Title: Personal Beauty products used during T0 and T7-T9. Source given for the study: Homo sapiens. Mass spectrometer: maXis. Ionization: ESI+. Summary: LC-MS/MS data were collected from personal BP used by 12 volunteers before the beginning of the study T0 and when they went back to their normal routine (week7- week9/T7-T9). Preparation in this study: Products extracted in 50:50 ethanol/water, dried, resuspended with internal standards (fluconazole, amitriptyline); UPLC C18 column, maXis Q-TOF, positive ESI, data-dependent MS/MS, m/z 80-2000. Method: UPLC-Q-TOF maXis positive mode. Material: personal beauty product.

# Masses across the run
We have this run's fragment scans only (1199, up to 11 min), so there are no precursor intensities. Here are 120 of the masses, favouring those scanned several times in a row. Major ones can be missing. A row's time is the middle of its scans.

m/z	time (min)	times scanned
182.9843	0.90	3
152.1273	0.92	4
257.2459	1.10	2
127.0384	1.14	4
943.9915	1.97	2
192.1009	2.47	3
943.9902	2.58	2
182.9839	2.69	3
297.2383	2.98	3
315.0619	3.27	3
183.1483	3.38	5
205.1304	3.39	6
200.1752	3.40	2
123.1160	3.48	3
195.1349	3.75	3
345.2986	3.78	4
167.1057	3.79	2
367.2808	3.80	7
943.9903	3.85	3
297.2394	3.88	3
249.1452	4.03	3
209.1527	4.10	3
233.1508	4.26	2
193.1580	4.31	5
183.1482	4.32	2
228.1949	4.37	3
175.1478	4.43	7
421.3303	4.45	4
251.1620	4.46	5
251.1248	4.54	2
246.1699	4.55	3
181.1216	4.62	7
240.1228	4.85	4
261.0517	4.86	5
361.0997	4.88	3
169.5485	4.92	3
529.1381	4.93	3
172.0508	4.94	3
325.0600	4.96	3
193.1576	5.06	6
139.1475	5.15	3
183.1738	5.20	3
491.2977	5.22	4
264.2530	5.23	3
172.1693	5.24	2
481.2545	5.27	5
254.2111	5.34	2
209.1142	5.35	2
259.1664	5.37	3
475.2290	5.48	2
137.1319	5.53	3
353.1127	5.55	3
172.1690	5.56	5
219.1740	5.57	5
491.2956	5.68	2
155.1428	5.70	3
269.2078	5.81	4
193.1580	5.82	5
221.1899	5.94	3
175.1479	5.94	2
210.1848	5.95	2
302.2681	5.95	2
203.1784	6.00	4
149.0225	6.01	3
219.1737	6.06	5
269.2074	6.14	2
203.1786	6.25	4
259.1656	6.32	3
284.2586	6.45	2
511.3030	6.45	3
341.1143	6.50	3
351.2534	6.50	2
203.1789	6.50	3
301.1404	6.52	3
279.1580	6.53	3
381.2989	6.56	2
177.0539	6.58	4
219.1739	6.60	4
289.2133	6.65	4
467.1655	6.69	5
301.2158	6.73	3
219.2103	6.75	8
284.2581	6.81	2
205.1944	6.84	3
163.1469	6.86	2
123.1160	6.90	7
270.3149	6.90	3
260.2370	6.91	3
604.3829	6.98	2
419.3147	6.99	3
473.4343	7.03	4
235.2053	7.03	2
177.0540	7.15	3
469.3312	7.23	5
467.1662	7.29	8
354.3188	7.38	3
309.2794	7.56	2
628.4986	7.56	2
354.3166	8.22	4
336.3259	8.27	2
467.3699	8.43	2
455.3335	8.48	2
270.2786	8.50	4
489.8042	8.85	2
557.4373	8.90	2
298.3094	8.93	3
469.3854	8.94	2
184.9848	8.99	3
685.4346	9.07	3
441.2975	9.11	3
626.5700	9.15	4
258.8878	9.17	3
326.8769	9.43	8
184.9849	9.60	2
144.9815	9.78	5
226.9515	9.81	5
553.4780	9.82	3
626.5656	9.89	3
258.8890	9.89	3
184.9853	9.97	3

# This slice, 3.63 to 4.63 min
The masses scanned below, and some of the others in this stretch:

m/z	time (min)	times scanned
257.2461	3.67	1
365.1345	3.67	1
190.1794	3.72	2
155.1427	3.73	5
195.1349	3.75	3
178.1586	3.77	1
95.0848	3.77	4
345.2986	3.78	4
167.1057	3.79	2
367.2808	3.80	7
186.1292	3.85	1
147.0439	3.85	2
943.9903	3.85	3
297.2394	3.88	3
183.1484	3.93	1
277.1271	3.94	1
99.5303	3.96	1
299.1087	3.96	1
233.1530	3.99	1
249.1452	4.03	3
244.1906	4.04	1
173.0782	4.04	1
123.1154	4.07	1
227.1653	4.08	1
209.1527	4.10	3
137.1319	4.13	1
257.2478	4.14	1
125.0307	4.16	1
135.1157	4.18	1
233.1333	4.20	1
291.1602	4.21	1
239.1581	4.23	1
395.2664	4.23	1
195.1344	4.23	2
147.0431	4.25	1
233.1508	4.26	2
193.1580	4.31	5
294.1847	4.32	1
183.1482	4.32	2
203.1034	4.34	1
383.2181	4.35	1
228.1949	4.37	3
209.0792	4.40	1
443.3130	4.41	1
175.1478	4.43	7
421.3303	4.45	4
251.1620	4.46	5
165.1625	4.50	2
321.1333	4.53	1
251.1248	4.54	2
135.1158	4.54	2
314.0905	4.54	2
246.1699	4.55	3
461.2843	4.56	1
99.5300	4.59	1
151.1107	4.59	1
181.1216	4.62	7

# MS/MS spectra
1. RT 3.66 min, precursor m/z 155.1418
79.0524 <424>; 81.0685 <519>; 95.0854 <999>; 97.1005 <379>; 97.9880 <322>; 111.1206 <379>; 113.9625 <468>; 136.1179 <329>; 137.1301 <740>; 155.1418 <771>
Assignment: Tentative composition C10H19O+.

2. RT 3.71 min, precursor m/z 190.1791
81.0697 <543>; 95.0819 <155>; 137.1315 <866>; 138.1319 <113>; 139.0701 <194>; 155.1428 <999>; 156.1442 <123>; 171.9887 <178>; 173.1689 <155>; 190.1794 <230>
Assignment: Composition C10H24NO2+; not identified further. A better scan would help confirm this.
Annotated peaks:
81.0697 C6H9+
137.1315 C10H17+ (2 H2O + NH3 lost)
155.1428 C10H19O+ (H2O + NH3 lost)
190.1794 precursor

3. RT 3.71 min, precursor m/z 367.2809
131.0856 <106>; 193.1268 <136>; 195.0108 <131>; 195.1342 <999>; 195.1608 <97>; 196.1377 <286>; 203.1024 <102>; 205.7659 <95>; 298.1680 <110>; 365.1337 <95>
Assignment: Composition C20H40NaO4+; not identified further. This ion alone may not settle the call.
Annotated peaks:
131.0856 C10H11+
195.1342 C10H20NaO2+

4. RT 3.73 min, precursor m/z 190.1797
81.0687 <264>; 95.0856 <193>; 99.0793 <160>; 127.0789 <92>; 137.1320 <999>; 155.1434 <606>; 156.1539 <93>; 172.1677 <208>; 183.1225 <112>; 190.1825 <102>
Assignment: Composition C10H24NO2+; not identified further.
Annotated peaks:
81.0687 C6H9+
95.0856 C7H11+
99.0793 C6H11O+
137.1320 C10H17+ (2 H2O + NH3 lost)
155.1434 C10H19O+ (H2O + NH3 lost)

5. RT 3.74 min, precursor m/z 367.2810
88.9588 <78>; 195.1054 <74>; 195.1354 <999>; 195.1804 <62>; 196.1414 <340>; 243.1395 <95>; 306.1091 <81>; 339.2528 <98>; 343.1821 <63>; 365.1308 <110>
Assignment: Composition C20H40NaO4+; not identified further. This ion alone may not settle the call.
Annotated peaks:
195.1354 C10H20NaO2+
339.2528 C18H36NaO4+ (C2H4 lost)

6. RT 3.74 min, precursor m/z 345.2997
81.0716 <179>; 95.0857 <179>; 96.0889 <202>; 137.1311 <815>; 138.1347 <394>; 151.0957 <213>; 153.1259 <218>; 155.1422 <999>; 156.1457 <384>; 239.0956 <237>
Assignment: Composition C20H41O4+; not identified further. Some main peaks are unassigned, so the spectrum may be mixed.

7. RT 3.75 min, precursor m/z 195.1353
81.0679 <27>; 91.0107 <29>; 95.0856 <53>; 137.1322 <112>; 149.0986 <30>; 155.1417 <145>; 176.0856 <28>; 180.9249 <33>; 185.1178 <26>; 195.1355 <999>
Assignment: Likely formula C10H20O2 ([M+Na]+, ion C10H20NaO2+). This ion alone may not settle the call.
Annotated peaks:
95.0856 C7H11+
137.1322 C10H17+
155.1417 C10H19O+ (HNaO lost)
195.1355 precursor

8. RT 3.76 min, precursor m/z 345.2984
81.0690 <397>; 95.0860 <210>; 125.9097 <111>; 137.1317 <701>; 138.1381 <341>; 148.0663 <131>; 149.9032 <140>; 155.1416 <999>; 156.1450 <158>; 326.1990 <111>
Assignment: Comes out with scan 7, and the two masses fit one molecule, C10H20O2, as [M+Na]+ there and [2M+H]+ here. That would make the ion C20H41O4+.
Annotated peaks:
81.0690 C6H9+
95.0860 C7H11+
137.1317 C10H17+
155.1416 C10H19O+

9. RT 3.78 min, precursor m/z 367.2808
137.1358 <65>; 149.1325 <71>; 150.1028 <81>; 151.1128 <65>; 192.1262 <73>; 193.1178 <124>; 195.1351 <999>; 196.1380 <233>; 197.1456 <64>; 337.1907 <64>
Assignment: Comes out with scan 7, and the two masses fit one molecule, C10H20O2, as [M+Na]+ there and [2M+Na]+ here. The ion is then C20H40NaO4+.
Annotated peaks:
149.1325 C11H17+
151.1128 C10H15O+
195.1351 C10H20NaO2+

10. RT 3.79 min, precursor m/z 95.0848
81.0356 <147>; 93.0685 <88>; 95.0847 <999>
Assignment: Tentative composition C7H11+. May be an in-source fragment.

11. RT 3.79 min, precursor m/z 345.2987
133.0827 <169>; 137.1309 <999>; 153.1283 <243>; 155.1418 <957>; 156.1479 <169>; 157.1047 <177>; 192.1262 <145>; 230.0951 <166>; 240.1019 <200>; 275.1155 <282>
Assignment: Appears at about the same time as scan 7, and together they fit one molecule, C10H20O2, as [M+Na]+ there and [2M+H]+ here. The ion is then C20H41O4+.

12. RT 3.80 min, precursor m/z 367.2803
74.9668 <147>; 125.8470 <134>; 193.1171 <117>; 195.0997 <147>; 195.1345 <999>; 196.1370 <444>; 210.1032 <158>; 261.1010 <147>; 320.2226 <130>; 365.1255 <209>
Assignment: Comes out with scan 7, and the two masses fit one molecule, C10H20O2, as [M+Na]+ there and [2M+Na]+ here. That would make the ion C20H40NaO4+.

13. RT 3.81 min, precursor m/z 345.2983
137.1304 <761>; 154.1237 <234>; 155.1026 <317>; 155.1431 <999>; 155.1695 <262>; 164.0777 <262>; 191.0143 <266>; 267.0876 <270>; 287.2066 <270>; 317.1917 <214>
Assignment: Appears at about the same time as scan 7, and together they fit one molecule, C10H20O2, as [M+Na]+ there and [2M+H]+ here. The ion is then C20H41O4+.

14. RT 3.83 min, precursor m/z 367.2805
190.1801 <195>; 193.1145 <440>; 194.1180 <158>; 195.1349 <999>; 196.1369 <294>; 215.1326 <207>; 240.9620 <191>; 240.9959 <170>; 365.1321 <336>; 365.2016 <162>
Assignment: Appears at about the same time as scan 7, and the two masses fit one molecule, C10H20O2, as [M+Na]+ there and [2M+Na]+ here. The ion is then C20H40NaO4+.

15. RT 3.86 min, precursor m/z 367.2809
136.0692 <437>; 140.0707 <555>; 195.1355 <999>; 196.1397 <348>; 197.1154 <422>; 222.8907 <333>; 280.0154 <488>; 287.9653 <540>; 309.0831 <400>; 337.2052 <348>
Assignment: Appears at about the same time as scan 7, and together they fit one molecule, C10H20O2, as [M+Na]+ there and [2M+Na]+ here. So this ion is probably C20H40NaO4+.

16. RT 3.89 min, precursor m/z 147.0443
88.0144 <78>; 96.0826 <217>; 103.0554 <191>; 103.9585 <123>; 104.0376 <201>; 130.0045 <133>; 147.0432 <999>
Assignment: Tentative composition C9H7O2+.

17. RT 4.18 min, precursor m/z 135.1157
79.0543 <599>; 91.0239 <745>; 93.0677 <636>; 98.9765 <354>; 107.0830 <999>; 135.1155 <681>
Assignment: Tentative composition C10H15+. May be an in-source fragment. Some main peaks are unassigned, so the spectrum may be mixed.

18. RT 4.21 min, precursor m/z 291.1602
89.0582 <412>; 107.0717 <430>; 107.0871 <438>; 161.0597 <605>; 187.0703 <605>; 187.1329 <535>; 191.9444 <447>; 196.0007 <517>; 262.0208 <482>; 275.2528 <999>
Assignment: Fragments with one fitting formula: 89.0582 C4H9O2+. Possible markers: 89.0582 (polyethylene glycol unit).

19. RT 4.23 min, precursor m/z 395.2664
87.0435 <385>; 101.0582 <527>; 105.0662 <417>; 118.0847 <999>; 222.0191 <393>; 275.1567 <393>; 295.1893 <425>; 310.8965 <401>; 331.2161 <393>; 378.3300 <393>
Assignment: Fragments with one fitting formula: 118.0847 C5H12NO2+, 87.0435 C4H7O2+.

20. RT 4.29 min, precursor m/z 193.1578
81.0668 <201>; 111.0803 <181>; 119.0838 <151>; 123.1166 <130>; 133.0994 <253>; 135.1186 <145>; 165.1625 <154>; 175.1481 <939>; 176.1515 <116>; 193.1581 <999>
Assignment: Composition C13H21O+; not identified further.
Candidates for C13H20O [M+H]+, with the chance of each:
Cycloionone, CC1=CC=C2C(C)(C)CCCC2(C)O1, p=24%
1-methyl-6-propan-2-yl-1,2,3,3a,5,7a-hexahydroinden-4-one, CC(C)C1=CC2C(C)CCC2C(=O)C1, p=15%
Edulan II, CC1CC=C2C(C)(C)CC=CC2(C)O1, p=9%
none of these, p=52%
Annotated peaks:
111.0803 C7H11O+ (C6H10 lost)
123.1166 C9H15+ (C4H6O lost)
165.1625 C12H21+ (CO lost)
175.1481 C13H19+ (H2O lost)
193.1581 precursor

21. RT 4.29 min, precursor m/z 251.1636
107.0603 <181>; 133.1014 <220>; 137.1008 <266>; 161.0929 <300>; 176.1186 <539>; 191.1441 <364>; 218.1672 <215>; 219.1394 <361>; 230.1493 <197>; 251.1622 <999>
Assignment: Tentative composition C15H23O3+. Some main peaks are unassigned, so the spectrum may be mixed.

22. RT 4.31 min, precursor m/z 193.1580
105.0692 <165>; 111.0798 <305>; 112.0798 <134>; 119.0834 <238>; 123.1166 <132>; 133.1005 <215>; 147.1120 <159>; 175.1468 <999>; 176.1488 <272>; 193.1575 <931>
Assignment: Composition C13H21O+; not identified further.
Candidates for C13H20O [M+H]+, with the chance of each:
Cycloionone, CC1=CC=C2C(C)(C)CCCC2(C)O1, p=24%
4,4,7-trimethyl-2,3,4a,5,8,8a-hexahydronaphthalen-1-one, CC1=CCC2C(C1)C(=O)CCC2(C)C, p=10%
Isospirene, CC1=CCC(C)C(C)C12C=CC(C)O2, p=9%
CC=CC1OC2CC=C(C)C1C2(C)C, p=6%
none of these, p=51%
Annotated peaks:
105.0692 C8H9+ (C5H12O lost)
111.0798 C7H11O+ (C6H10 lost)
123.1166 C9H15+ (C4H6O lost)
133.1005 C10H13+ (C3H8O lost)
175.1468 C13H19+ (H2O lost)
193.1575 precursor

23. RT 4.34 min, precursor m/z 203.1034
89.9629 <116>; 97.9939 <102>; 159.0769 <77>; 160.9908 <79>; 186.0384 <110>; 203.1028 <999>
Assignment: Tentative composition C11H16NaO2+. This ion alone may not settle the call.

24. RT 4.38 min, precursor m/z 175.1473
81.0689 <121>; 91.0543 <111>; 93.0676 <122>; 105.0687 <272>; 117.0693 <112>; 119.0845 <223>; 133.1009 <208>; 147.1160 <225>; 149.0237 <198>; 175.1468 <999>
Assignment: Tentative composition C13H19+.

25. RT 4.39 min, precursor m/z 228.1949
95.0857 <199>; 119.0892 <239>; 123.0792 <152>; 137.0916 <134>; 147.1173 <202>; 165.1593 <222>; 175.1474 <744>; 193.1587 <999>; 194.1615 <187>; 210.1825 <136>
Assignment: Composition C13H26NO2+; not identified further.
Annotated peaks:
95.0857 C7H11+
123.0792 C8H11O+
147.1173 C11H15+
175.1474 C13H19+ (2 H2O + NH3 lost)
193.1587 C13H21O+ (H2O + NH3 lost)

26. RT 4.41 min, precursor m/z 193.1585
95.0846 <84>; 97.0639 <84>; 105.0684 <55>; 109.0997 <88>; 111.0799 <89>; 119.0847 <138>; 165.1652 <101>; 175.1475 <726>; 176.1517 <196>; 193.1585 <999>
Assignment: Likely formula C13H20O ([M+H]+, ion C13H21O+).
Candidates for C13H20O [M+H]+, with the chance of each:
5,5,8a-trimethyl-3,6,7,8-tetrahydro-2H-naphthalen-1-one, CC1(C)CCCC2(C)C(=O)CCC=C12, p=6%
CC1(C)CCCC2=CCC(C=O)CC21, p=5%
none of these, p=89%
Annotated peaks:
95.0846 C7H11+ (C6H10O lost)
97.0639 C6H9O+ (C7H12 lost)
105.0684 C8H9+ (C5H12O lost)
109.0997 C8H13+ (C5H8O lost)
111.0799 C7H11O+ (C6H10 lost)
119.0847 C9H11+ (C4H10O lost)
175.1475 C13H19+ (H2O lost)
193.1585 precursor

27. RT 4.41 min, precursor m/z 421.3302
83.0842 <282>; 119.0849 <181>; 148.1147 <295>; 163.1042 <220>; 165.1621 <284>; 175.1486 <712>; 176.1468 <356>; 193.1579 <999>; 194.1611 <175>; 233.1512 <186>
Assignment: Tentative composition C26H45O4+. A better scan would help confirm this. Some main peaks are unassigned, so the spectrum may be mixed.

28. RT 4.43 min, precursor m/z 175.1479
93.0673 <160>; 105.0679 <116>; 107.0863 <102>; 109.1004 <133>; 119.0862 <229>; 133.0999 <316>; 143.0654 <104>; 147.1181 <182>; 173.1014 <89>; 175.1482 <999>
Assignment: Composition C13H19+; not identified further.

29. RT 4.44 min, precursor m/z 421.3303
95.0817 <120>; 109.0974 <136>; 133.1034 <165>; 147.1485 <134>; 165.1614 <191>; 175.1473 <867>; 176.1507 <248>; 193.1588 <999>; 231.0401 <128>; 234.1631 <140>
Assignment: Tentative composition C26H45O4+. Some main peaks are unassigned, so the spectrum may be mixed.

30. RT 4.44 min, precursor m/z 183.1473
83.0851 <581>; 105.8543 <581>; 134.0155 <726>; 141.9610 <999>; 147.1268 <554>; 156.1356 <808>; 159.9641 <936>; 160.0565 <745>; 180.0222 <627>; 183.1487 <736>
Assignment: Neutral losses: HCN to 156.1356, 2 H2O to 147.1268. Fragments with one fitting formula: 83.0851 C6H11+.

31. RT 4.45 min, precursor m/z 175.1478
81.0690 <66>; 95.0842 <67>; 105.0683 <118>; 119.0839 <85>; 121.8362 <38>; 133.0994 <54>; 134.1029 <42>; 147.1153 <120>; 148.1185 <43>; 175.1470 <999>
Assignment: Composition C13H19+; not identified further.

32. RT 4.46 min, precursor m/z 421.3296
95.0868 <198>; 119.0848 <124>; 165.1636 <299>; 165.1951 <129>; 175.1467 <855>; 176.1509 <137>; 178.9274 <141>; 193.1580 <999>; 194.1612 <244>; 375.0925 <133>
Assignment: Tentative composition C26H45O4+. A better scan would help confirm this.
Annotated peaks:
95.0868 C7H11+
119.0848 C9H11+
165.1636 C12H21+
175.1467 C13H19+
193.1580 C13H21O+

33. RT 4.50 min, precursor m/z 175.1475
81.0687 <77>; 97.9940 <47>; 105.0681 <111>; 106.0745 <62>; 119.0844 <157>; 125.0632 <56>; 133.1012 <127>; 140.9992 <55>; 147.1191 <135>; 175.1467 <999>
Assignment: Tentative composition C13H19+.

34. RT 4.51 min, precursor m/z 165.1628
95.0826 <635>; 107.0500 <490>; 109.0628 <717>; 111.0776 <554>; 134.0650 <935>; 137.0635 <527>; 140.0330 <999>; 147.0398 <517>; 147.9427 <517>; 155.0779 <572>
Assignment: Tentative composition C12H21+. May be an in-source fragment. Some main peaks are unassigned, so the spectrum may be mixed.

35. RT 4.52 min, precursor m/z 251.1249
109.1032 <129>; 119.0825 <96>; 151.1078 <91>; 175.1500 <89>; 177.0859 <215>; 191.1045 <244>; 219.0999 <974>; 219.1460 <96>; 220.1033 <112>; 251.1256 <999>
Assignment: Tentative composition C12H20NaO4+.
Annotated peaks:
151.1078 C8H16NaO+
191.1045 C10H16NaO2+ (C2H4O2 lost)
219.0999 C11H16NaO3+ (CH4O lost)
251.1256 precursor

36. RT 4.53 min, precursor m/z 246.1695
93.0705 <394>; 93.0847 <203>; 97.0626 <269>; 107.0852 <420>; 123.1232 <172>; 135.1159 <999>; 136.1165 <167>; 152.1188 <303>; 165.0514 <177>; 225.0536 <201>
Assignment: Tentative composition C12H24NO4+. Some main peaks are unassigned, so the spectrum may be mixed.

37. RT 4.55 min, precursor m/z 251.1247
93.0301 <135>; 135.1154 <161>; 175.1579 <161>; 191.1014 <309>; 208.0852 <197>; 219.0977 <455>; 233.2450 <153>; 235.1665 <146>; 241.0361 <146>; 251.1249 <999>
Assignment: Tentative composition C12H20NaO4+. This ion alone may not settle the call.

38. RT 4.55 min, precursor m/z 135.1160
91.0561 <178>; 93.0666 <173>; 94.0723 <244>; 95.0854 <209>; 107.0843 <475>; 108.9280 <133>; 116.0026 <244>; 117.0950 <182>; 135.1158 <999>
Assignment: Tentative composition C10H15+.

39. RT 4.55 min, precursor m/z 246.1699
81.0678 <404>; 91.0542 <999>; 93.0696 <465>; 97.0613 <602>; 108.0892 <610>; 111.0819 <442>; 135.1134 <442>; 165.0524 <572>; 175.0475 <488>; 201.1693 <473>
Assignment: Tentative composition C12H24NO4+. Some main peaks are unassigned, so the spectrum may be mixed.

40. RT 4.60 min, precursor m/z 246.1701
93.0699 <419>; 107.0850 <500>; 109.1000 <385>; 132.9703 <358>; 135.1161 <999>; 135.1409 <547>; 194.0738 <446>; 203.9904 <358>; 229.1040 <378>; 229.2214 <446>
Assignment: Tentative composition C12H24NO4+. Some main peaks are unassigned, so the spectrum may be mixed.

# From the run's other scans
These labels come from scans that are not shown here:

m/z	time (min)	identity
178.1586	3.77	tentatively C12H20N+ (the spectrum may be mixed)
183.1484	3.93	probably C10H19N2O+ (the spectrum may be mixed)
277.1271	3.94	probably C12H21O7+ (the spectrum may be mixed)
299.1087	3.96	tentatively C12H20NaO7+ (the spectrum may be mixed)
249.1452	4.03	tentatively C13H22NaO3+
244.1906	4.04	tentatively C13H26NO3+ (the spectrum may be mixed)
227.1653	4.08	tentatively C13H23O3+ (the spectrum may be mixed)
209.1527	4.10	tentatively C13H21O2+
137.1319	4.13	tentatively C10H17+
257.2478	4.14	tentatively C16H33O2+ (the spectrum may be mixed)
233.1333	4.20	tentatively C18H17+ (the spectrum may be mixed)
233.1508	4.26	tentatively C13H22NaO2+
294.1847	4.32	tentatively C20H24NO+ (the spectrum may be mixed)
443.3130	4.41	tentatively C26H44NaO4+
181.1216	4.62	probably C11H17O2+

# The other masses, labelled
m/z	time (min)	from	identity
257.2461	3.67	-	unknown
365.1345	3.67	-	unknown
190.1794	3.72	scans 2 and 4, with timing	probably [M+NH4]+ of the molecule that gives 195.1349 (C10H20O2)
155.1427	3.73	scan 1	tentatively C10H19O+
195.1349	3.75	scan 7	probably C10H20O2 [M+Na]+
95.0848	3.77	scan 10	tentatively C7H11+
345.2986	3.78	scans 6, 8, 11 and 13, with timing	probably [2M+H]+ of the molecule that gives 195.1349 (C10H20O2)
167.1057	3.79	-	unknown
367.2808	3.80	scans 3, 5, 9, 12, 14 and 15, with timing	probably [2M+Na]+ of the molecule that gives 195.1349 (C10H20O2)
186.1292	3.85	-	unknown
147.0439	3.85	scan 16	tentatively C9H7O2+
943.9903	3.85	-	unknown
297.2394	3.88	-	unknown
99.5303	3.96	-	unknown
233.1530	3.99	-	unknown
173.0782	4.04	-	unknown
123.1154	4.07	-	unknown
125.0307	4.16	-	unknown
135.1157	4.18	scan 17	tentatively C10H15+ (the spectrum may be mixed)
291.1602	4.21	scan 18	unknown
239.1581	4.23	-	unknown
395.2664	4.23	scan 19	unknown
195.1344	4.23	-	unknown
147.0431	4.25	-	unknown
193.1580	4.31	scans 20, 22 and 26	probably C13H20O [M+H]+
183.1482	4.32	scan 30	unknown
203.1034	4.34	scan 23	tentatively C11H16NaO2+
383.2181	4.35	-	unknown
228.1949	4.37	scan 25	C13H26NO2+
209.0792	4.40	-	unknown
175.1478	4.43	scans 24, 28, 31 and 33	tentatively C13H19+
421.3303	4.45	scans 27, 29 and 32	tentatively C26H45O4+ (the spectrum may be mixed)
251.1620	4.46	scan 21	tentatively C15H23O3+ (the spectrum may be mixed)
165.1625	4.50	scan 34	tentatively C12H21+ (the spectrum may be mixed)
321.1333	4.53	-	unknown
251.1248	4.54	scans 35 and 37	tentatively C12H20NaO4+
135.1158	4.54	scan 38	tentatively C10H15+
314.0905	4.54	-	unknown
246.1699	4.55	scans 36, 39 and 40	tentatively C12H24NO4+ (the spectrum may be mixed)
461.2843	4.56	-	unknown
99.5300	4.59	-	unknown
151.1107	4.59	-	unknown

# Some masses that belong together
- At 3.75 min, 4 masses probably come from one molecule, C10H20O2: 195.1349 [M+Na]+, 190.1794 [M+NH4]+, 345.2986 [2M+H]+ and 367.2808 [2M+Na]+.